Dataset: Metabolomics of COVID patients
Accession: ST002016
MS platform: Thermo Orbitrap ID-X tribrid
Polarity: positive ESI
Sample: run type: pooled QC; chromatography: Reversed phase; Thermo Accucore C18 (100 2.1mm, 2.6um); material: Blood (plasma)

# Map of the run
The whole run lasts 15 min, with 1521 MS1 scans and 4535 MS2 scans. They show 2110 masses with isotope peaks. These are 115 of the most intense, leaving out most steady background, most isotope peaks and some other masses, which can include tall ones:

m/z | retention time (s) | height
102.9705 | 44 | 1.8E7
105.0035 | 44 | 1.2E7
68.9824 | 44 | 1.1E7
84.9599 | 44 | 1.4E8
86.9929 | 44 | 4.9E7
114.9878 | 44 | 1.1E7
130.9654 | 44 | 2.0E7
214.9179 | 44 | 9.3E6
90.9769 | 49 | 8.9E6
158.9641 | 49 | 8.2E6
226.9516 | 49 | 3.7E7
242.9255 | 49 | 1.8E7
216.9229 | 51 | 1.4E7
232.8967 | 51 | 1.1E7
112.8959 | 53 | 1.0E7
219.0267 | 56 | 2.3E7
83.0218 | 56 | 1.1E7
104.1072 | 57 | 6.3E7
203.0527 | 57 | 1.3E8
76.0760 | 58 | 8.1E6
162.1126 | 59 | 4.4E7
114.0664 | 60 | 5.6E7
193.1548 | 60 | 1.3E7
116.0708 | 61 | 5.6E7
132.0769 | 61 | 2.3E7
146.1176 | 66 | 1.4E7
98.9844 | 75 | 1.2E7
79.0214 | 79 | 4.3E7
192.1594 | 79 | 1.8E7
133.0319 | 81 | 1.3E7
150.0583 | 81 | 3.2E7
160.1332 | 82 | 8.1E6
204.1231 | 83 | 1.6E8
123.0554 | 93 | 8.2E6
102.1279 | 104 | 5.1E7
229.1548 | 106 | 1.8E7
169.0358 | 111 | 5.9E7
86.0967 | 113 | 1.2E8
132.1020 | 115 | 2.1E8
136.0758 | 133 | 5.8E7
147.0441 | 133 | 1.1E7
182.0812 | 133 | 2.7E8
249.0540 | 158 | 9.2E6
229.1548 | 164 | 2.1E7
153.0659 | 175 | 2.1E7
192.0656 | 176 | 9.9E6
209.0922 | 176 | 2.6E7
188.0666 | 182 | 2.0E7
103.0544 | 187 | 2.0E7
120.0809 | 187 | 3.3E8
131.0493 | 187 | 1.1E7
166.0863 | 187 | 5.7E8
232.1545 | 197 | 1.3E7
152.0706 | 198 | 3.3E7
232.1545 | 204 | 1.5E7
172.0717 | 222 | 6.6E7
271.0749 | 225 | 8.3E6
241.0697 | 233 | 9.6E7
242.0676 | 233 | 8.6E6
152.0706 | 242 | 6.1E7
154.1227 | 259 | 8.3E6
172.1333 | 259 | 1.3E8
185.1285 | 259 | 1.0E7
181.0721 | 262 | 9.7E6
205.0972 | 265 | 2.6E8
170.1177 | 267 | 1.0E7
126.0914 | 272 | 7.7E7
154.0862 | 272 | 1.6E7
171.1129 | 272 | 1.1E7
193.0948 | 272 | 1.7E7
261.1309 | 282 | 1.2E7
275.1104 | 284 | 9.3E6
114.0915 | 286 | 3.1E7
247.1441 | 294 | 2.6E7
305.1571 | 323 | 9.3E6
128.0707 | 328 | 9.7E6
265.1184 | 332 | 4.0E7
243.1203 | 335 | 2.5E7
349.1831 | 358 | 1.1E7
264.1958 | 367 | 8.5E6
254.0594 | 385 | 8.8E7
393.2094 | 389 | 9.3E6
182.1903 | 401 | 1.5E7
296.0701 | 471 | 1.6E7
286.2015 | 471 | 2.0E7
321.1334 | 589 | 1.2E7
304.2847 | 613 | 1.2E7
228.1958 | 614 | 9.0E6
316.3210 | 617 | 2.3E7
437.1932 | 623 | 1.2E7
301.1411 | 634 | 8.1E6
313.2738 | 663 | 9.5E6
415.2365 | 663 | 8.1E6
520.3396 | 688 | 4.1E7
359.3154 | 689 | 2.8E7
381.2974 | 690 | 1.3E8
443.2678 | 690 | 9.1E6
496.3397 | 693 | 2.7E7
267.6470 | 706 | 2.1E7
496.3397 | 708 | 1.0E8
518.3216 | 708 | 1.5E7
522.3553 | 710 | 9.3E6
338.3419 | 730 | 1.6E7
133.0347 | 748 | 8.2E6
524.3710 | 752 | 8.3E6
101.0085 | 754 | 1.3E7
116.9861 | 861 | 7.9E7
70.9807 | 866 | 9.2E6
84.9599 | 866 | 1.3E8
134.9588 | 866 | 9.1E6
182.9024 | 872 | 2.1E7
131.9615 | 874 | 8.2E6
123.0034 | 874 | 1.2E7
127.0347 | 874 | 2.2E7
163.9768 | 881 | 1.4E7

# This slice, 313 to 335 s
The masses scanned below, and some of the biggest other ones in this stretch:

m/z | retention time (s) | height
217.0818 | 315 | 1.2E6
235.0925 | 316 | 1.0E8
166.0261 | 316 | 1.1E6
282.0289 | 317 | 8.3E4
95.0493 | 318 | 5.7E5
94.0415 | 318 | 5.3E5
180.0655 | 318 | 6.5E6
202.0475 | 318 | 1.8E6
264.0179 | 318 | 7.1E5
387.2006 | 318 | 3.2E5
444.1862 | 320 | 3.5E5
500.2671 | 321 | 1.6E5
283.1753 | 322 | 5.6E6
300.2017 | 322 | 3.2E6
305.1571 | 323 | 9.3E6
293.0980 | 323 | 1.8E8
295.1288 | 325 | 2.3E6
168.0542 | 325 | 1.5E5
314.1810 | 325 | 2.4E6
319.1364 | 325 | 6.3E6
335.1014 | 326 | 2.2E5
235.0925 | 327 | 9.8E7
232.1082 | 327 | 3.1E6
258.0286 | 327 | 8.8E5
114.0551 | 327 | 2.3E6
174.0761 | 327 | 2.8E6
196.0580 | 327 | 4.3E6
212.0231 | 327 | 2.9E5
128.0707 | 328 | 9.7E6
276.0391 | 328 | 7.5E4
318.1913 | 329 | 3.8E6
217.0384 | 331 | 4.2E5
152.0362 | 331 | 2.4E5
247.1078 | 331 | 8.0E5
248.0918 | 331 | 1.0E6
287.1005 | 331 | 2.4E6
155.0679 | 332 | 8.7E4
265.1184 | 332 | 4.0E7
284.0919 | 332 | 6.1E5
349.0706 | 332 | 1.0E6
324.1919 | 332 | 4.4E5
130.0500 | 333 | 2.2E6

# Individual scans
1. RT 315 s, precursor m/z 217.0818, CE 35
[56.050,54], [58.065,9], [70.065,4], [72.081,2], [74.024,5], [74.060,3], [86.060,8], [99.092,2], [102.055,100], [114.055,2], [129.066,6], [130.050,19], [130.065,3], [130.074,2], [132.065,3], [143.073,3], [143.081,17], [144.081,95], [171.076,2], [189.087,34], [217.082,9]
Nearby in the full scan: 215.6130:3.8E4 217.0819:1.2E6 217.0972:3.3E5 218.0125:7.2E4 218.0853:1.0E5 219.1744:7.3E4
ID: C8H13N2O5+; most likely C8H12N2O5 as [M+H]+. No structure assigned. Class: Carboxylic acids and derivatives.
Peak formulas, by exact mass:
- 56.050 C3H6N+
- 58.065 C3H8N+
- 70.065 C4H8N+
- 74.024 C2H4NO2+
- 86.060 C4H8NO+
- 102.055 C4H8NO2+
- 129.066 C5H9N2O2+ (loss of C3H4O3)
- 130.050 C5H8NO3+ (loss of C3H5NO2)
- 143.081 C6H11N2O2+ (loss of C2H2O3)
- 189.087 C7H13N2O4+ (loss of CO)
- 217.082 precursor
Chance of each structure:
- 2-[4-(carboxymethyl)-3-oxopiperazin-1-yl]acetic acid, O=C(O)CN1CCN(CC(=O)O)C(=O)C1 as [M+H]+: 0.29
- Ethylenediaminetriacetic acid, O=C(O)CNCCN(CC(=O)O)CC(=O)O as [M+H-H2O]+: 0.18
- other: 0.53

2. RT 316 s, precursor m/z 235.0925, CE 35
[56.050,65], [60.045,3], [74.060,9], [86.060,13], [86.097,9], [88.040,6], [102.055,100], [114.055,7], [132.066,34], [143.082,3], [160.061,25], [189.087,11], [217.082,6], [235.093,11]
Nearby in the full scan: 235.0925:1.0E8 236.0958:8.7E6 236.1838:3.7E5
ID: Tentatively Ethylenediaminetriacetic acid, O=C(O)CNCCN(CC(=O)O)CC(=O)O (C8H14N2O6, [M+H]+). Class: Carboxylic acids and derivatives.
Peak formulas, by exact mass:
- 56.050 C3H6N+
- 74.060 C3H8NO+
- 86.060 C4H8NO+
- 86.097 C5H12N+
- 88.040 C3H6NO2+
- 102.055 C4H8NO2+
- 114.055 C5H8NO2+
- 132.066 C5H10NO3+
- 160.061 C6H10NO4+ (loss of C2H5NO2)
- 189.087 C7H13N2O4+ (loss of CH2O2)
- 217.082 C8H13N2O5+ (loss of H2O)
- 235.093 precursor
Chance of each structure for C8H14N2O6 [M+H]+:
- Ethylenediaminetriacetic acid, O=C(O)CNCCN(CC(=O)O)CC(=O)O: 0.68
- other: 0.32

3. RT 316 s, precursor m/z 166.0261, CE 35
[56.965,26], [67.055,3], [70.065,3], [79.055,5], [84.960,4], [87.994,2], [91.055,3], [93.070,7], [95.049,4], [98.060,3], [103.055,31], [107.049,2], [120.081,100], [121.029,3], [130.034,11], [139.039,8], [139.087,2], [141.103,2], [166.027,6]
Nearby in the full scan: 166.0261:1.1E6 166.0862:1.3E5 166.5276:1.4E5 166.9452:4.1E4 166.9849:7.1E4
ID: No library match. No formula scored well.

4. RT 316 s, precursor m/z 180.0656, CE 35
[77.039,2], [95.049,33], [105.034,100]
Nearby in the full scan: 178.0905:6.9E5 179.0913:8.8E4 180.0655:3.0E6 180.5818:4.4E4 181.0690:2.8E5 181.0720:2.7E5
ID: The ion is C9H10NO3+. Class: Benzene and substituted derivatives.
Peak formulas, by exact mass:
- 95.049 C6H7O+ (loss of C3H3NO2)
- 105.034 C7H5O+ (loss of C2H5NO2)

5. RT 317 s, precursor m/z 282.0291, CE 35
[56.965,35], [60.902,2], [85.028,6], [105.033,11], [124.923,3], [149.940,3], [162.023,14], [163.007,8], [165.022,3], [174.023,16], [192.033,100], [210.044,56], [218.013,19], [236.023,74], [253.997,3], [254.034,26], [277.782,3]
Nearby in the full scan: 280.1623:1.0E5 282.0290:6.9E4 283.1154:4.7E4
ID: Likely calcium adduct ion: CaC10H12NO6+.

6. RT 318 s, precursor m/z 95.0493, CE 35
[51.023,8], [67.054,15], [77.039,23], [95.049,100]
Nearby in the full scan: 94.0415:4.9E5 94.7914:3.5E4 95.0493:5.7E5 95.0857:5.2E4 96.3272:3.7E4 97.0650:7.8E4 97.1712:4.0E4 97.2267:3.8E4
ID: Elutes with scan 4, which has this ion among its fragments, so it may be a piece broken off in the ion source. Going by this scan only: The ion is C6H7O+. Possibly formed in the source.
Peak formulas, by exact mass:
- 51.023 C4H3+ (loss of C2H4O)
- 67.054 C5H7+ (loss of CO)
- 77.039 C6H5+ (loss of H2O)
- 95.049 precursor

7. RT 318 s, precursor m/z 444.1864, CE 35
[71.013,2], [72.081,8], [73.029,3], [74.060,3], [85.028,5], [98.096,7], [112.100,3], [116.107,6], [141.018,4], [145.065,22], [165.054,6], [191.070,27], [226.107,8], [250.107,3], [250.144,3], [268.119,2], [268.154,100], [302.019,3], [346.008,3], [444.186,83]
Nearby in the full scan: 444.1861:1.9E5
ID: [M+H]+ of C20H29NO10; a weak lead is CC(C)NCC(COc1ccc(CC(=O)O)cc1)OC1OC(C(=O)O)C(O)C(O)C1O or something close to it. Class: Organooxygen compounds.
Peak formulas, by exact mass:
- 72.081 C4H10N+
- 85.028 C4H5O2+
- 98.096 C6H12N+
- 116.107 C6H14NO+
- 141.018 C6H5O4+
- 145.065 C10H9O+
- 165.054 C9H9O3+
- 191.070 C11H11O3+
- 226.107 C11H16NO4+
- 268.154 C14H22NO4+
- 444.186 precursor

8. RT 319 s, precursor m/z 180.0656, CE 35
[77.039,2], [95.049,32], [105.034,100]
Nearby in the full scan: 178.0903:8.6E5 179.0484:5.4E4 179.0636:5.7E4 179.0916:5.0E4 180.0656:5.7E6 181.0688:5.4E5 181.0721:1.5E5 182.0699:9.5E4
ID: The ion is C9H10NO3+. Class: Benzene and substituted derivatives.
Peak formulas, by exact mass:
- 95.049 C6H7O+ (loss of C3H3NO2)
- 105.034 C7H5O+ (loss of C2H5NO2)

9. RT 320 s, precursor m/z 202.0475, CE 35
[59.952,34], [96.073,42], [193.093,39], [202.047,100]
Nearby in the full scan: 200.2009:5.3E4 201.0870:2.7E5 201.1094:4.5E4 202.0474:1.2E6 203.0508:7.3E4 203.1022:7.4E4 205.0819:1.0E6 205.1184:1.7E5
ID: The ion is C9H9NNaO3+. Another ion of the same compound would help confirm this. Much of the strong signal is not assigned to this ion.

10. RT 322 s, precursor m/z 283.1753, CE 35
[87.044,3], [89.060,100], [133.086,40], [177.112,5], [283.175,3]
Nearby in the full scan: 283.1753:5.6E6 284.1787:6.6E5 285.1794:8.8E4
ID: Neutral formula C12H26O7 ([M+H]+); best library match Hexaethylene glycol, SMILES OCCOCCOCCOCCOCCOCCO. Belongs to Organic oxygen compounds / Organooxygen compounds.
Peak formulas, by exact mass:
- 87.044 C4H7O2+
- 89.060 C4H9O2+ (*CCOCCO)
- 133.086 C6H13O3+ (*CCOCCOCCO)
- 177.112 C8H17O4+ (*CCOCCOCCOCCO)
- 283.175 precursor

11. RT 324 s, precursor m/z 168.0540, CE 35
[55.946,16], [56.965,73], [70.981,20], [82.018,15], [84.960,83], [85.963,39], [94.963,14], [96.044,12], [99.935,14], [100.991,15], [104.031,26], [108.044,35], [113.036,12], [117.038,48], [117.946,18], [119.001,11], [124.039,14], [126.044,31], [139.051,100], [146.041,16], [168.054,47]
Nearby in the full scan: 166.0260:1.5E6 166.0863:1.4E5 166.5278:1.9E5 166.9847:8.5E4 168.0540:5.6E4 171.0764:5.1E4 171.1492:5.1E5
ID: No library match. No formula scored well. Losses from the precursor: C2H2O to 126.044. Fragments with one fitting formula: 124.039 C6H6NO2+, 108.044 C6H6NO+, 96.044 C5H6NO+.

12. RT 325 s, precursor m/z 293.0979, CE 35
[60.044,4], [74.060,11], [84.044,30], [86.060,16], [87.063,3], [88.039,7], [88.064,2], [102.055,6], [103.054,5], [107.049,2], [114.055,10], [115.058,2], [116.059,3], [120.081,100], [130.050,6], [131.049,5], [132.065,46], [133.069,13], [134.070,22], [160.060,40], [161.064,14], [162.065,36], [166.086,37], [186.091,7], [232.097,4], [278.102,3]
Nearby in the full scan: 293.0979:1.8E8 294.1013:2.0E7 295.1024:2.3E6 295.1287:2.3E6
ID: [M+H]+ of C10H16N2O8; probably EDTA, O=C(O)CN(CCN(CC(=O)O)CC(=O)O)CC(=O)O or a near isomer. Class: Carboxylic acids and derivatives.
Peak formulas, by exact mass:
- 60.044 C2H6NO+
- 74.060 C3H8NO+
- 84.044 C4H6NO+
- 86.060 C4H8NO+
- 88.039 C3H6NO2+
- 102.055 C4H8NO2+
- 103.054 C8H7+
- 114.055 C5H8NO2+
- 120.081 C8H10N+
- 130.050 C5H8NO3+
- 131.049 C9H7O+
- 132.065 C5H10NO3+
- 160.060 C6H10NO4+
- 166.086 C9H12NO2+
Chance of each structure for C10H16N2O8 [M+H]+:
- EDTA, O=C(O)CN(CCN(CC(=O)O)CC(=O)O)CC(=O)O: 0.50
- O=CC(O)N(CCN(CC(=O)O)CC(=O)O)CC(=O)O: 0.08
- CC(=O)ON(CCN(CC(=O)O)CC(=O)O)CC(=O)O: 0.05
- O=COCN(CCN(COC=O)CC(=O)O)CC(=O)O: 0.04
- C=C(OO)N(CCN(CC(=O)O)CC(=O)O)C(=C)OO: 0.03
- other: 0.30

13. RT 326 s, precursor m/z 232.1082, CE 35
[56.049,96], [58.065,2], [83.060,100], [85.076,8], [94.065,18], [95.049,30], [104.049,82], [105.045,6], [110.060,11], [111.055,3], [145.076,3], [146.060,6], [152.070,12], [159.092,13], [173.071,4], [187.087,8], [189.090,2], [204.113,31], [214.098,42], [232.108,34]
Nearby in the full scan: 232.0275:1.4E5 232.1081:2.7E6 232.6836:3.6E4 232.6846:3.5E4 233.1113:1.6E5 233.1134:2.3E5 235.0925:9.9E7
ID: [M+H]+ of 4-Formylaminoantipyrine (C12H13N3O2); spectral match. Cc1c(NC=O)c(=O)n(-c2ccccc2)n1C. Compound class: Organoheterocyclic compounds > Azoles.
Peak formulas, by exact mass:
- 56.049 C3H6N+
- 58.065 C3H8N+
- 83.060 C4H7N2+
- 85.076 C4H9N2+
- 94.065 C6H8N+
- 95.049 C6H7O+
- 104.049 C7H6N+
- 111.055 C5H7N2O+
- 145.076 C9H9N2+ (loss of C3H5NO2)
- 146.060 C9H8NO+ (loss of C3H6N2O)
- 159.092 C10H11N2+ (loss of C2H3NO2)
- 173.071 C10H9N2O+ (loss of C2H5NO)
- 187.087 C11H11N2O+ (loss of CH3NO)
- 204.113 C11H14N3O+ (loss of CO)
- 214.098 C12H12N3O+ (loss of H2O)
- 232.108 precursor

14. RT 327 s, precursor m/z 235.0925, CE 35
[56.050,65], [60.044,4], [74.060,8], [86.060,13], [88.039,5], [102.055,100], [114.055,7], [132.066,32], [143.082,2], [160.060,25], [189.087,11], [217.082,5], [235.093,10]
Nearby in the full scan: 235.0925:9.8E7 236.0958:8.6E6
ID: Likely Ethylenediaminetriacetic acid, O=C(O)CNCCN(CC(=O)O)CC(=O)O (C8H14N2O6, [M+H]+). Class: Carboxylic acids and derivatives.
Peak formulas, by exact mass:
- 56.050 C3H6N+
- 74.060 C3H8NO+
- 86.060 C4H8NO+
- 88.039 C3H6NO2+
- 102.055 C4H8NO2+ (*CCNCC(=O)O)
- 114.055 C5H8NO2+
- 132.066 C5H10NO3+
- 160.060 C6H10NO4+ (*CCN(CC(=O)O)CC(=O)O)
- 189.087 C7H13N2O4+ (loss of CH2O2)
- 217.082 C8H13N2O5+ (loss of H2O)
- 235.093 precursor
Chance of each structure for C8H14N2O6 [M+H]+:
- Ethylenediaminetriacetic acid, O=C(O)CNCCN(CC(=O)O)CC(=O)O: 0.71
- other: 0.29

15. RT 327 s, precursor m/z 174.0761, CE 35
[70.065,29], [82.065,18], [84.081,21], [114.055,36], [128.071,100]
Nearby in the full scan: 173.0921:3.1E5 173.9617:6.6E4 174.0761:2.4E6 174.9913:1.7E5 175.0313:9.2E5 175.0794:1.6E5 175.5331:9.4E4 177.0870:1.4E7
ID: C7H12NO4+; most likely C7H11NO4 as [M+H]+. No structure assigned.
Peak formulas, by exact mass:
- 70.065 C4H8N+
- 82.065 C5H8N+ (loss of C2H4O4)
- 84.081 C5H10N+ (loss of C2H2O4)
- 114.055 C5H8NO2+ (loss of C2H4O2)
- 128.071 C6H10NO2+ (loss of CH2O2)

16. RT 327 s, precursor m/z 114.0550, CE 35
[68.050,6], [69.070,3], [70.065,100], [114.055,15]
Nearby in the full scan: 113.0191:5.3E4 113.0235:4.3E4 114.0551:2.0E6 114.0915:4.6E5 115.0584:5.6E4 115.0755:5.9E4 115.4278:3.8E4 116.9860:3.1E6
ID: Elutes with scan 15, whose fragments include this mass, so it may be a piece broken off in the ion source. Going by this scan only: C5H8NO2+; most likely C5H7NO2 as [M+H]+. No structure assigned.
Peak formulas, by exact mass:
- 68.050 C4H6N+ (loss of CH2O2)
- 70.065 C4H8N+ (loss of CO2)
- 114.055 precursor
Chance of each structure for C5H7NO2 [M+H]+:
- 3,4-Dihydro-2H-pyrrole-5-carboxylic acid, O=C(O)C1=NCCC1: 0.12
- 6-oxa-1-azabicyclo[3.2.0]heptan-7-one, O=C1OC2CCCN12: 0.05
- other: 0.83

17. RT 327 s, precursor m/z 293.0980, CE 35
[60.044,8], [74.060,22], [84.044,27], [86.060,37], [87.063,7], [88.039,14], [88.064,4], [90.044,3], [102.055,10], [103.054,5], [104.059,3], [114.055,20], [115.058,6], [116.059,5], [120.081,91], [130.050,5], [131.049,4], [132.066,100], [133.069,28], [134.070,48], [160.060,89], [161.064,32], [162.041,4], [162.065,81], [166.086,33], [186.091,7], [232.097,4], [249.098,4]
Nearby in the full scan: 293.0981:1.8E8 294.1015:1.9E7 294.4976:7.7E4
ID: [M+H]+ of C10H16N2O8; probably EDTA, O=C(O)CN(CCN(CC(=O)O)CC(=O)O)CC(=O)O or a near isomer. Class: Carboxylic acids and derivatives.
Peak formulas, by exact mass:
- 60.044 C2H6NO+
- 74.060 C3H8NO+
- 84.044 C4H6NO+
- 86.060 C4H8NO+
- 88.039 C3H6NO2+
- 102.055 C4H8NO2+
- 103.054 C8H7+
- 114.055 C5H8NO2+
- 120.081 C8H10N+
- 130.050 C5H8NO3+
- 131.049 C9H7O+
- 132.066 C5H10NO3+
- 160.060 C6H10NO4+
- 166.086 C9H12NO2+
Chance of each structure for C10H16N2O8 [M+H]+:
- EDTA, O=C(O)CN(CCN(CC(=O)O)CC(=O)O)CC(=O)O: 0.50
- O=CC(O)N(CCN(CC(=O)O)CC(=O)O)CC(=O)O: 0.08
- CC(=O)ON(CCN(CC(=O)O)CC(=O)O)CC(=O)O: 0.05
- O=COCN(CCN(COC=O)CC(=O)O)CC(=O)O: 0.04
- C=C(OO)N(CCN(CC(=O)O)CC(=O)O)C(=C)OO: 0.03
- other: 0.30

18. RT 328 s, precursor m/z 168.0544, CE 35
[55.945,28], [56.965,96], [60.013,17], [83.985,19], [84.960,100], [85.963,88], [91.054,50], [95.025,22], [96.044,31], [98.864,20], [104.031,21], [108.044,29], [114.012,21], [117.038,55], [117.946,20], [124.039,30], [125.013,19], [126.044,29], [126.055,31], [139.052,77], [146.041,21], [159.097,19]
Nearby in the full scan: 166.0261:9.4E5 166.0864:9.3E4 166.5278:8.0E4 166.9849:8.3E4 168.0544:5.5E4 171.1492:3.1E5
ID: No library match. No formula scored well. Losses from the precursor: C2H2O to 126.044. Fragments with one fitting formula: 126.055 C6H8NO2+, 124.039 C6H6NO2+, 108.044 C6H6NO+, 96.044 C5H6NO+, 91.054 C7H7+. Commonly read as 91.054 (benzyl or tropylium), though other structures fit.

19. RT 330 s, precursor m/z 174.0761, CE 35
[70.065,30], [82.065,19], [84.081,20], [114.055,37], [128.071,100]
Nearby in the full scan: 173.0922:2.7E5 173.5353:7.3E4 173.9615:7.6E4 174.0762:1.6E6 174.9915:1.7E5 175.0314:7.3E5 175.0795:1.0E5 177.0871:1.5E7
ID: C7H12NO4+; most likely C7H11NO4 as [M+H]+. No structure assigned.
Peak formulas, by exact mass:
- 70.065 C4H8N+
- 82.065 C5H8N+ (loss of C2H4O4)
- 84.081 C5H10N+ (loss of C2H2O4)
- 114.055 C5H8NO2+ (loss of C2H4O2)
- 128.071 C6H10NO2+ (loss of CH2O2)

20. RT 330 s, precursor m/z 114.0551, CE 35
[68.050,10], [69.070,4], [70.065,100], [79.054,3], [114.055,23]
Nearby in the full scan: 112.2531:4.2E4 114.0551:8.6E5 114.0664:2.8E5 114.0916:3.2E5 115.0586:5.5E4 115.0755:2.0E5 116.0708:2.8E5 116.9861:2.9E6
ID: Appears at about the same time as scan 15, whose fragments include this mass, so it may be a piece broken off in the ion source. Going by this scan only: The ion is C5H8NO2+.
Peak formulas, by exact mass:
- 68.050 C4H6N+ (loss of CH2O2)
- 70.065 C4H8N+ (loss of CO2)
- 114.055 precursor

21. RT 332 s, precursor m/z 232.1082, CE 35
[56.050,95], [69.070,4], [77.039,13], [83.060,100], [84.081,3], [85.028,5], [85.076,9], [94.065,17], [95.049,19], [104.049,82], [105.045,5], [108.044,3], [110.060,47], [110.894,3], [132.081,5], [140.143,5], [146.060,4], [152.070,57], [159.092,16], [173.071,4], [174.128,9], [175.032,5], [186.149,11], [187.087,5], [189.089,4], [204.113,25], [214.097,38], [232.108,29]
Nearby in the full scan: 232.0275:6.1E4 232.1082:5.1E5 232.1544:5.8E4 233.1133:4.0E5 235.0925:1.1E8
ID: Formula C12H13N3O2, ion [M+H]+. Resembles 4-Formylaminoantipyrine (Cc1c(NC=O)c(=O)n(-c2ccccc2)n1C) but not peak for peak; possibly an isomer. Belongs to Organoheterocyclic compounds > Azoles.
Peak formulas, by exact mass:
- 56.050 C3H6N+
- 77.039 C6H5+
- 83.060 C4H7N2+
- 85.076 C4H9N2+
- 94.065 C6H8N+
- 104.049 C7H6N+
- 105.045 C6H5N2+
- 146.060 C9H8NO+ (loss of C3H6N2O)
- 159.092 C10H11N2+ (loss of C2H3NO2)
- 173.071 C10H9N2O+ (loss of C2H5NO)
- 187.087 C11H11N2O+ (loss of CH3NO)
- 204.113 C11H14N3O+ (loss of CO)
- 214.097 C12H12N3O+ (loss of H2O)
- 232.108 precursor

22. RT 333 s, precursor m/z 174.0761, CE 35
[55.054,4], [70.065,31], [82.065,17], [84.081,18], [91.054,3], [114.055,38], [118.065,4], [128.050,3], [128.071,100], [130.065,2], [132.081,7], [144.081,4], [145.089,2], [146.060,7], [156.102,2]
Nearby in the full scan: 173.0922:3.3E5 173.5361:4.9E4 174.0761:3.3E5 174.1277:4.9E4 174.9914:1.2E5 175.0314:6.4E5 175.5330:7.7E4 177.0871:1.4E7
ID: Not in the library, but it fragments like 3-hydroxypropionyl proline (O=C(O)C1CCCN1C(=O)CCO) offset by -14.0157 = -CH2. Ion C7H12NO4+, neutral C7H11NO4. Reads as one CH2 fewer (demethylated form or lower homolog). The formula is firmer than the structure.
Peak formulas, by exact mass:
- 70.065 C4H8N+
- 84.081 C5H10N+ (loss of C2H2O4)
- 114.055 C5H8NO2+ (loss of C2H4O2)
- 128.071 C6H10NO2+ (loss of CH2O2)

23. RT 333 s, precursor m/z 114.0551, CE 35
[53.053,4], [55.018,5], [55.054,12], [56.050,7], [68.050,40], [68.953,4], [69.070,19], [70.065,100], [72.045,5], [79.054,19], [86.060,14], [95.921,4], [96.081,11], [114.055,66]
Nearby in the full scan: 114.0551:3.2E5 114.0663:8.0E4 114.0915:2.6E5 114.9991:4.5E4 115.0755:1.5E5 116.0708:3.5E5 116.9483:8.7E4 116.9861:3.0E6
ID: Appears at about the same time as scan 15, which has this ion among its fragments, so it may be a piece formed before the scan. Without that clue: C5H8NO2+; most likely C5H7NO2 as [M+H]+. No structure assigned. Class: Carboxylic acids and derivatives.
Peak formulas, by exact mass:
- 55.018 C3H3O+ (loss of C2H5NO)
- 55.054 C4H7+ (loss of CHNO2)
- 56.050 C3H6N+ (loss of C2H2O2)
- 68.050 C4H6N+ (loss of CH2O2)
- 70.065 C4H8N+ (loss of CO2)
- 72.045 C3H6NO+ (loss of C2H2O)
- 86.060 C4H8NO+ (loss of CO)
- 114.055 precursor
Chance of each structure for C5H7NO2 [M+H]+:
- 3,4-Dihydro-2H-pyrrole-5-carboxylic acid, O=C(O)C1=NCCC1: 0.25
- other: 0.75

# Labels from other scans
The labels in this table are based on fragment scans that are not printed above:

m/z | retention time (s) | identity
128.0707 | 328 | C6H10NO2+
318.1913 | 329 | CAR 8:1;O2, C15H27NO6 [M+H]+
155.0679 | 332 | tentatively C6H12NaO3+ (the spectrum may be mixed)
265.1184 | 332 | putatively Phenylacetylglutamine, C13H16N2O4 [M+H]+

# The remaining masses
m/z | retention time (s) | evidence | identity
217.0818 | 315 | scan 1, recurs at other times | probably C8H12N2O5 [M+H]+ (perhaps background, or a peak's tail)
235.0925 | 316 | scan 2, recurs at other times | tentatively Ethylenediaminetriacetic acid, C8H14N2O6 [M+H]+ (perhaps background, or a peak's tail)
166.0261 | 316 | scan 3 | unlabelled
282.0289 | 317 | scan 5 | probably a calcium adduct ion
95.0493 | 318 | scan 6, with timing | C6H7O+, probably an in-source fragment of the molecule that gives 180.0655 (C9H10NO3+)
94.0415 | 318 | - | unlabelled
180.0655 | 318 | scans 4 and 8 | C9H10NO3+
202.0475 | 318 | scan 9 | probably C9H9NNaO3+ (the spectrum may be mixed)
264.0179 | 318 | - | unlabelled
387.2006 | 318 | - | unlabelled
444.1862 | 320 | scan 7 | tentatively CC(C)NCC(COc1ccc(CC(=O)O)cc1)OC1OC(C(=O)O)C(O)C(O)C1O or an isomer, C20H29NO10 [M+H]+
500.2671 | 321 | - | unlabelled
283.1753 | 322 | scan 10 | putatively Hexaethylene glycol, C12H26O7 [M+H]+, usually a lab contaminant
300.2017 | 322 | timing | probably [M+NH4]+ of the molecule that gives 283.1753 (putatively Hexaethylene glycol), usually a lab contaminant
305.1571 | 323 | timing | probably [M+Na]+ of the molecule that gives 283.1753 (putatively Hexaethylene glycol), usually a lab contaminant
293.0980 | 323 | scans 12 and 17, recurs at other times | likely EDTA or an isomer, C10H16N2O8 [M+H]+, usually a lab contaminant (perhaps background, or a peak's tail)
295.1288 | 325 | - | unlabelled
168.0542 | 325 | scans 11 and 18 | unlabelled
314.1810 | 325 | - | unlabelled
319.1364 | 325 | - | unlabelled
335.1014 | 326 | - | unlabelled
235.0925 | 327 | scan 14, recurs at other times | likely Ethylenediaminetriacetic acid, C8H14N2O6 [M+H]+ (perhaps background, or a peak's tail)
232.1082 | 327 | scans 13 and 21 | putatively 4-Formylaminoantipyrine, C12H13N3O2 [M+H]+
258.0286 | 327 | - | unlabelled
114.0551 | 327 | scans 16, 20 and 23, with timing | C5H8NO2+, probably an in-source fragment of the molecule that gives 174.0761 (C7H11NO4)
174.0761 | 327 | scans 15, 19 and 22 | probably C7H11NO4 [M+H]+
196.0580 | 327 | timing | probably [M+Na]+ of the molecule that gives 174.0761 (C7H11NO4)
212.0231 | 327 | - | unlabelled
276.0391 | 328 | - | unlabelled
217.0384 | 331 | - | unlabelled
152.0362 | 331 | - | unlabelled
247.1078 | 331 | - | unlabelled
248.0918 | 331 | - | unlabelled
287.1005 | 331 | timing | probably [M+Na]+ of the molecule that gives 265.1184 (putatively Phenylacetylglutamine)
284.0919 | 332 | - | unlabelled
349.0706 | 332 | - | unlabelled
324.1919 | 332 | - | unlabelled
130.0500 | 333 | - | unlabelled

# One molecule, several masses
- At 322 s, 3 masses probably come from one molecule, putatively Hexaethylene glycol (C12H26O7), usually a lab contaminant: 283.1753 [M+H]+, 305.1571 [M+Na]+ and 300.2017 [M+NH4]+.
- At 327 s, 3 masses probably come from one molecule, C7H11NO4: 174.0761 [M+H]+, 196.0580 [M+Na]+ and 114.0551 fragment.
- At 332 s, 2 masses probably come from one molecule, putatively Phenylacetylglutamine (C13H16N2O4): 265.1184 [M+H]+ and 287.1005 [M+Na]+.